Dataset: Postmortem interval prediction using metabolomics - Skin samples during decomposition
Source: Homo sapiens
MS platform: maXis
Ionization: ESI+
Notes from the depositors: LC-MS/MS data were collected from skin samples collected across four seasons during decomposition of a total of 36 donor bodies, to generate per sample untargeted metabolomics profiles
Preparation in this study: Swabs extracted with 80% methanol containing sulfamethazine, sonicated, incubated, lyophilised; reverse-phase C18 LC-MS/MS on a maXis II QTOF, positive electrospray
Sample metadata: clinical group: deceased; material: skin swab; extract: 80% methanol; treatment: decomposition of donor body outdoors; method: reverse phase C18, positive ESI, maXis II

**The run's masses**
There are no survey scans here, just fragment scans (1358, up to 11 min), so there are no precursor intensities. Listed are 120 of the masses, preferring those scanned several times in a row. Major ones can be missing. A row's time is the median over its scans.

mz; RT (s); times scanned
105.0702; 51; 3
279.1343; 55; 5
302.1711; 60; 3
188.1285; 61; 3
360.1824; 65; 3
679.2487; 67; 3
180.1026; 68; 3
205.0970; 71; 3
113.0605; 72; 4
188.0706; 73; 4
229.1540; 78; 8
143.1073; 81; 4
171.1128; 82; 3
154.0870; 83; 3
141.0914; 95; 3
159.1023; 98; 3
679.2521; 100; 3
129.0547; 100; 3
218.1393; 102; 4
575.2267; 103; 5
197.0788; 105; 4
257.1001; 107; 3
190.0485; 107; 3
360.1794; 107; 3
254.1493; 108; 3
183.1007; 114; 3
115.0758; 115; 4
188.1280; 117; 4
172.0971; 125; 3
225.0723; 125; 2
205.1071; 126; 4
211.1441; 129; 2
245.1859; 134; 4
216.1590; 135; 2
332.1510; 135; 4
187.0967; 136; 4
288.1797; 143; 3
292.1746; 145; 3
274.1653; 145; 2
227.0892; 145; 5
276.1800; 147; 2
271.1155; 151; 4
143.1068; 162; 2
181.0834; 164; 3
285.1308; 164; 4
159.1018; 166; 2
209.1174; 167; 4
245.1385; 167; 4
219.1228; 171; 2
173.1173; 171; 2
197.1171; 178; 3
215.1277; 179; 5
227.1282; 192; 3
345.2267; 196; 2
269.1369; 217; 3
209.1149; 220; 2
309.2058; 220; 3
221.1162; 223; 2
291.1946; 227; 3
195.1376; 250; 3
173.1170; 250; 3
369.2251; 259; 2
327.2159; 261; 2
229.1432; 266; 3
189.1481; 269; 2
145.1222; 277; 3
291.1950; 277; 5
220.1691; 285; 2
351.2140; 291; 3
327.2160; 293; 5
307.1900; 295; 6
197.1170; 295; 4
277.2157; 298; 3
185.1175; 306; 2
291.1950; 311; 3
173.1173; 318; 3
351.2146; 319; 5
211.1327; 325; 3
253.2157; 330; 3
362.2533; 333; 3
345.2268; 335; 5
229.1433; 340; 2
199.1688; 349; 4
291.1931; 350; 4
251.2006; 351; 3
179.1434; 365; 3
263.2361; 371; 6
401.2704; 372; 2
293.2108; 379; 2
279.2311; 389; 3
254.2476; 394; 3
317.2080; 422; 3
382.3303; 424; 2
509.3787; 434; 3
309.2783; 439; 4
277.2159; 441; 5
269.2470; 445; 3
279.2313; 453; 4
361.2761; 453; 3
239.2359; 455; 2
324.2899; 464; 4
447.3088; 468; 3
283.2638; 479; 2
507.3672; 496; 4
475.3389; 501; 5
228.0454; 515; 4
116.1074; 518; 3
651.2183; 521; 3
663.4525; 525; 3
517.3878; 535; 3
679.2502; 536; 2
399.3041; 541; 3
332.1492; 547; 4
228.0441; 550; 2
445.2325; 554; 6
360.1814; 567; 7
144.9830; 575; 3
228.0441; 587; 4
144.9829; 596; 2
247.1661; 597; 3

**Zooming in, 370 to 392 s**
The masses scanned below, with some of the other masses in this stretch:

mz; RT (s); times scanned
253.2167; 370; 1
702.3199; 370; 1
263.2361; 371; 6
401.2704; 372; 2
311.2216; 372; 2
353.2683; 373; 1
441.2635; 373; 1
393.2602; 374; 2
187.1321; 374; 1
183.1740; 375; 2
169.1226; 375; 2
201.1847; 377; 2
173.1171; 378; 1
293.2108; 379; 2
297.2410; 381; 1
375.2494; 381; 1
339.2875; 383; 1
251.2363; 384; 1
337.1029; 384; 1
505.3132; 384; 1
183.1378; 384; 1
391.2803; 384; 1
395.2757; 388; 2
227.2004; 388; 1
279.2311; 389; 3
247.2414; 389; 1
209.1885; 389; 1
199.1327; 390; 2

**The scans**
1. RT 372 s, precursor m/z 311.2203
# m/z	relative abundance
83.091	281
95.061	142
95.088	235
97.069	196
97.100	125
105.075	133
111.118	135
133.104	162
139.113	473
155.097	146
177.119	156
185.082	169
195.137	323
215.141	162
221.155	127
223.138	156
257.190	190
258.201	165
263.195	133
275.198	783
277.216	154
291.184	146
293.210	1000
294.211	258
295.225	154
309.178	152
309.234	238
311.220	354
Tentative composition C18H31O4+.

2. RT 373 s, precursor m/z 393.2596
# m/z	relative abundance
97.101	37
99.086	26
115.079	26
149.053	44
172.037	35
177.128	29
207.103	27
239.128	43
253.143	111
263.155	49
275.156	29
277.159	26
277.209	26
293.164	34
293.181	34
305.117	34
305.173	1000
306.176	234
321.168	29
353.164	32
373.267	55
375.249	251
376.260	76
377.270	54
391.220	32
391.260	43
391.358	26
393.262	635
Neutral losses: H2O to 375.249. No formula scored well. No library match.

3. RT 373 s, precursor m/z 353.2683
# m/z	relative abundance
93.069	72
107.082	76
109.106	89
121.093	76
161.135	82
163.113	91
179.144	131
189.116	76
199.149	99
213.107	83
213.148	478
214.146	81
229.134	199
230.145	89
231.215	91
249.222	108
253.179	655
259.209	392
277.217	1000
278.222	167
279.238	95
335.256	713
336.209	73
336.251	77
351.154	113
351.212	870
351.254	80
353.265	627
Tentative composition C21H37O4+.
Peak assignments:
93.069 C7H9+
163.113 C11H15O+ loss of C10H22O3
179.144 C12H19O+ loss of C9H18O3
213.148 C12H21O3+ loss of C9H16O
249.222 C17H29O+ loss of C4H8O3
253.179 C15H25O3+ loss of C6H12O
259.209 C18H27O+
277.217 C18H29O2+ loss of C3H8O2
335.256 C21H35O3+ loss of H2O
353.265 precursor

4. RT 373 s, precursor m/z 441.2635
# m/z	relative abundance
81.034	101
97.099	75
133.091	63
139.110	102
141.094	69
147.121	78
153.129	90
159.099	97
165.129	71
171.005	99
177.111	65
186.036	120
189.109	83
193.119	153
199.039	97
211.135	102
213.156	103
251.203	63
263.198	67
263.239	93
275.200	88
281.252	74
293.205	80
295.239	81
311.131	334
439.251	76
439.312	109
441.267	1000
Low-mass fragments fit 153.129 C10H17O+. No formula scored well. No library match.

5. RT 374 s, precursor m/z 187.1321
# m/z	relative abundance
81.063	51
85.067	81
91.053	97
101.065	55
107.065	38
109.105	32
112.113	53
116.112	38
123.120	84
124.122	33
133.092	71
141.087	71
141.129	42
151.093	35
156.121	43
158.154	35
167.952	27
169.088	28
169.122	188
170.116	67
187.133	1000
Tentative composition C10H19O3+.

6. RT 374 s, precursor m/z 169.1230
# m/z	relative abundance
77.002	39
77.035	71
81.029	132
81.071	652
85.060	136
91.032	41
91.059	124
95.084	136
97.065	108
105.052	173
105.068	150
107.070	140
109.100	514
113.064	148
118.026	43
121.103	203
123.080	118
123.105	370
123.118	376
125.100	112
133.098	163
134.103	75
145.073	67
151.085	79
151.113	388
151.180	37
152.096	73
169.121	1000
Ion C10H17O2+, likely [M+H]+ of C10H16O2; structure open.
Possible structures for C10H16O2 [M+H]+ (probability):
jasmolactone, CC=CCCC1CCCC(=O)O1: 0.20
Jasmine lactone, CCC=CCC1CCCC(=O)O1: 0.08
UNII-X12NB2ST6R, CCC=CCCC1CCC(=O)O1: 0.07
not listed: 0.65
Peak assignments:
81.071 C6H9+ loss of C4H8O2
95.084 C7H11+ loss of C3H6O2
97.065 C6H9O+ loss of C4H8O
105.068 C8H9+
109.100 C8H13+ loss of C2H4O2
123.080 C8H11O+ loss of C2H6O
123.118 C9H15+ loss of CH2O2
151.113 C10H15O+ loss of H2O
169.121 precursor

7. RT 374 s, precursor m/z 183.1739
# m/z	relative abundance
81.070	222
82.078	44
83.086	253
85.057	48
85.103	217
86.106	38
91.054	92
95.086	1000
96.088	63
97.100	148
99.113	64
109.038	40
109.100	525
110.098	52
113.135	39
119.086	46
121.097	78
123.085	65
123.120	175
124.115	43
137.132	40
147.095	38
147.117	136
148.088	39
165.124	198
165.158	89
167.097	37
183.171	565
Formula candidates: C12H23O+, score 0.79. If right, neutral C12H22O, [M+H]+. Assuming C12H23O+: assigned product ions: 109.100 C8H13+, 97.100 C7H13+, 95.086 C7H11+, 85.103 C6H13+, 83.086 C6H11+, 81.070 C6H9+. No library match.

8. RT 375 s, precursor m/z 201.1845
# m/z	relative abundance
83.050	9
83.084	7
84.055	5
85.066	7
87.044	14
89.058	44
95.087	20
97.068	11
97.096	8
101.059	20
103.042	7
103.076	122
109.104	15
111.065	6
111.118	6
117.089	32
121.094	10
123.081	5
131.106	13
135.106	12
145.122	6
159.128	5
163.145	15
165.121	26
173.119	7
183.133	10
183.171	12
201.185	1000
Ion C12H25O2+, likely [M+H]+ of C12H24O2; structure open. Likely class: Fatty Acyls. This scan alone may not settle the call.
Peak assignments:
83.050 C5H7O+
83.084 C6H11+ loss of C6H14O2
85.066 C5H9O+ loss of C7H16O
87.044 C4H7O2+ loss of C8H18
95.087 C7H11+
101.059 C5H9O2+ loss of C7H16
103.076 C5H11O2+ loss of C7H14
111.118 C8H15+ loss of C4H10O2
131.106 C7H15O2+ loss of C5H10
145.122 C8H17O2+ loss of C4H8
201.185 precursor

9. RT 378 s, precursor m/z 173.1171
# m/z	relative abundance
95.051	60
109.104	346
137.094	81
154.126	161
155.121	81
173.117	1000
The ion is C9H17O3+. This scan alone may not settle the call.

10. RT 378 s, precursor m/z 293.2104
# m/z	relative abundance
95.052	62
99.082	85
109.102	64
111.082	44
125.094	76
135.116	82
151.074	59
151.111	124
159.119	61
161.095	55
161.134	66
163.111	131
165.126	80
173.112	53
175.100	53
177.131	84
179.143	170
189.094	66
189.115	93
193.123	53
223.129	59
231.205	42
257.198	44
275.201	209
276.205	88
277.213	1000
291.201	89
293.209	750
Tentative composition C18H29O3+.

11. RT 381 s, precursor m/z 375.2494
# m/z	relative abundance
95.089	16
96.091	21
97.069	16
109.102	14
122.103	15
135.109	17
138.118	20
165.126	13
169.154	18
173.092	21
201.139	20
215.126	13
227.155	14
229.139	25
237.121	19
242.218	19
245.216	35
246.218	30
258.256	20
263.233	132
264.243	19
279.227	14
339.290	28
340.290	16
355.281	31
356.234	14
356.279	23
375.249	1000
Tentative composition C21H36NaO4+. Another ion of the same compound would help confirm this.

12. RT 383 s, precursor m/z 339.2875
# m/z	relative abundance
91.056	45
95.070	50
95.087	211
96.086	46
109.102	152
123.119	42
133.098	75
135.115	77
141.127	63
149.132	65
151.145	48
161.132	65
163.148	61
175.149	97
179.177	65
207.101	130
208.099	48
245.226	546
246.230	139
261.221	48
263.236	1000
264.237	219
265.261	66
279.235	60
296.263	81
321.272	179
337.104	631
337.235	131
Likely the lipid FA 18:2 ester of propylene glycol (C21H38O3, [M+H]+).
Peak assignments:
95.087 C7H11+
109.102 C8H13+
123.119 C9H15+
135.115 C10H15+
141.127 C9H17O+ loss of C12H22O2
149.132 C11H17+ loss of C10H22O3
161.132 C12H17+
163.148 C12H19+ loss of C9H20O3
175.149 C13H19+
245.226 C18H29+
261.221 C18H29O+
263.236 C18H31O+ loss of C3H8O2
279.235 C18H31O2+ loss of C3H8O

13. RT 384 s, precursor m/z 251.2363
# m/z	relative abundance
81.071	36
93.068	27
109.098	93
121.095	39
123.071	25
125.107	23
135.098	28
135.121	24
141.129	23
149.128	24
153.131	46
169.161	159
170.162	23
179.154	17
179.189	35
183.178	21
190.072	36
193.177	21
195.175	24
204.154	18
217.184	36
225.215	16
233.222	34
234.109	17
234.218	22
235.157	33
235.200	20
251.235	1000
The ion is C17H31O+. This scan alone may not settle the call.

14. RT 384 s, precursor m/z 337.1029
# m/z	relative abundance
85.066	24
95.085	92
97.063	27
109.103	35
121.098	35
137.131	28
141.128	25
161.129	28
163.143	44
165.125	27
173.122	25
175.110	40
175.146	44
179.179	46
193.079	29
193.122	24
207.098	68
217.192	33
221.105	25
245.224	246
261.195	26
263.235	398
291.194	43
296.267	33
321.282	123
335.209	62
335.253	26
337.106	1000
Tentative composition C18H18NaO5+. Another ion of the same compound would help confirm this.

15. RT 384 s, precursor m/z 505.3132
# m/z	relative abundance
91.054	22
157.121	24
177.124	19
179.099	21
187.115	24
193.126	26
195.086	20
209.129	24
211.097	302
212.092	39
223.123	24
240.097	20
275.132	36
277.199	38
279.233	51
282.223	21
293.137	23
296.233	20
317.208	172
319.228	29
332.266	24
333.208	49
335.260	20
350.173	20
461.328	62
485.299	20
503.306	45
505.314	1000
Neutral losses: CO2 to 461.328. No formula scored well. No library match.

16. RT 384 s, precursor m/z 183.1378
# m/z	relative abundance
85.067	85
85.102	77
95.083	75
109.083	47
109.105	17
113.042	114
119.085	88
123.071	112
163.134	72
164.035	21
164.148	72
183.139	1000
Tentative composition C11H19O2+.

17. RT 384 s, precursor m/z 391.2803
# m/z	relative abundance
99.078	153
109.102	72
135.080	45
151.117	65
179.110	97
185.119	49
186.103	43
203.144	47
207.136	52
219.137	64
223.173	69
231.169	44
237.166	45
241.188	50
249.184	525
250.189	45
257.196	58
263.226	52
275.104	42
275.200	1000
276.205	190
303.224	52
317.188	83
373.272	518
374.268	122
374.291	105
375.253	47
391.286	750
Tentative composition C24H39O4+. This scan alone may not settle the call.
Peak assignments:
109.102 C8H13+
135.080 C9H11O+
185.119 C10H17O3+
203.144 C14H19O+ loss of C10H20O3
207.136 C13H19O2+ loss of C11H20O2
219.137 C14H19O2+ loss of C10H20O2
249.184 C16H25O2+ loss of C8H14O2
275.200 C18H27O2+ loss of C6H12O2
373.272 C24H37O3+ loss of H2O
375.253 C23H35O4+ loss of CH4
391.286 precursor

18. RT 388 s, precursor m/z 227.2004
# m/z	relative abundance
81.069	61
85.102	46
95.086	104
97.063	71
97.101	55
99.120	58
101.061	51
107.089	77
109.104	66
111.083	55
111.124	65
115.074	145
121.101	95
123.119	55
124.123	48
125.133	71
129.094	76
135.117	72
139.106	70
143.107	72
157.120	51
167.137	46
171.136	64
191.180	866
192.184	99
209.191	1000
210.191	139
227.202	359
[M+H]+ of C14H26O2; a weak lead is delta-Tetradecalactone, CCCCCCCCCC1CCCC(=O)O1 or something close to it.
Possible structures for C14H26O2 [M+H]+ (probability):
delta-Tetradecalactone, CCCCCCCCCC1CCCC(=O)O1: 0.28
gamma-Tetradecalactone, CCCCCCCCCCC1CCC(=O)O1: 0.07
8-heptyloxocan-2-one, CCCCCCCC1CCCCCC(=O)O1: 0.04
not listed: 0.61
Peak assignments:
81.069 C6H9+ loss of C8H18O2
85.102 C6H13+ loss of C8H14O2
95.086 C7H11+ loss of C7H16O2
97.063 C6H9O+ loss of C8H18O
97.101 C7H13+ loss of C7H14O2
101.061 C5H9O2+ loss of C9H18
115.074 C6H11O2+ loss of C8H16
121.101 C9H13+
125.133 C9H17+ loss of C5H10O2
143.107 C8H15O2+ loss of C6H12
191.180 C14H23+ loss of 2 H2O
209.191 C14H25O+ loss of H2O
227.202 precursor

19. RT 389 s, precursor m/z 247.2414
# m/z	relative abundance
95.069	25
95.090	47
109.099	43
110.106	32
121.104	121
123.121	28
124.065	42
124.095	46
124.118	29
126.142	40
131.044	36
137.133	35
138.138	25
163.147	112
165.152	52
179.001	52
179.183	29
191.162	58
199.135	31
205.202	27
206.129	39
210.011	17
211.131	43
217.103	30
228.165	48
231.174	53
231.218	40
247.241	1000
Tentative composition C18H31+. Another ion of the same compound would help confirm this.

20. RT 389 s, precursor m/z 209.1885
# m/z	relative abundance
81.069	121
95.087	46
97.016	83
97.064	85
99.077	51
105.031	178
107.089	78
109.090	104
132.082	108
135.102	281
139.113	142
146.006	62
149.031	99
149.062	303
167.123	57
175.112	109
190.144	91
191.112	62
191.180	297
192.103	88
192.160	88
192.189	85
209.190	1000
Tentative composition C14H25O+. This scan alone may not settle the call.

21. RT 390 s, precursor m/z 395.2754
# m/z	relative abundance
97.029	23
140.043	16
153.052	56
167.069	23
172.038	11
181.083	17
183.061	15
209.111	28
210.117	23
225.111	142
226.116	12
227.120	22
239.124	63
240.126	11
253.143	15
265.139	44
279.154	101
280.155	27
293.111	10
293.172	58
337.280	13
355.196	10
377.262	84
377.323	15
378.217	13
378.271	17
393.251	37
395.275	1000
Formula candidates: C18H39N2O7+, score 0.14. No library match.

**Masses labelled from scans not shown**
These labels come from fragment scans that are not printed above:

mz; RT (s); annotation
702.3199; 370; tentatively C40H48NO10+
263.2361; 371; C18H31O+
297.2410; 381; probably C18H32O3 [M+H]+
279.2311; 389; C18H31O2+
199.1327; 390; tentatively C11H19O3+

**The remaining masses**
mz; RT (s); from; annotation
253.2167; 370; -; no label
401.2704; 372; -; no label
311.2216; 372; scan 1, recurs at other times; tentatively C18H31O4+ (perhaps background, or a peak's tail)
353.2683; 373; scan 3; tentatively C21H37O4+
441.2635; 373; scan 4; no label
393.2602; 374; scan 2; no label
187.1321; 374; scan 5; tentatively C10H19O3+
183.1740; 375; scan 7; no label
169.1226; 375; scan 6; probably C10H16O2 [M+H]+
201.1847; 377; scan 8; probably C12H24O2 [M+H]+
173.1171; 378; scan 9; probably C9H17O3+
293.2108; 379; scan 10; tentatively C18H29O3+
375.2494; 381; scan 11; tentatively C21H36NaO4+
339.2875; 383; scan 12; likely FA 18:2 ester of propylene glycol, C21H38O3 [M+H]+
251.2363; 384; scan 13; probably C17H31O+
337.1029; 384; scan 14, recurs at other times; tentatively C18H18NaO5+ (perhaps background, or a peak's tail)
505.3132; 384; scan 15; no label
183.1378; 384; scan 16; tentatively C11H19O2+
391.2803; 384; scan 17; tentatively C24H39O4+
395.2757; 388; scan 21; no label
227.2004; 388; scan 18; tentatively delta-Tetradecalactone or an isomer, C14H26O2 [M+H]+
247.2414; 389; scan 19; tentatively C18H31+
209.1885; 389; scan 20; tentatively C14H25O+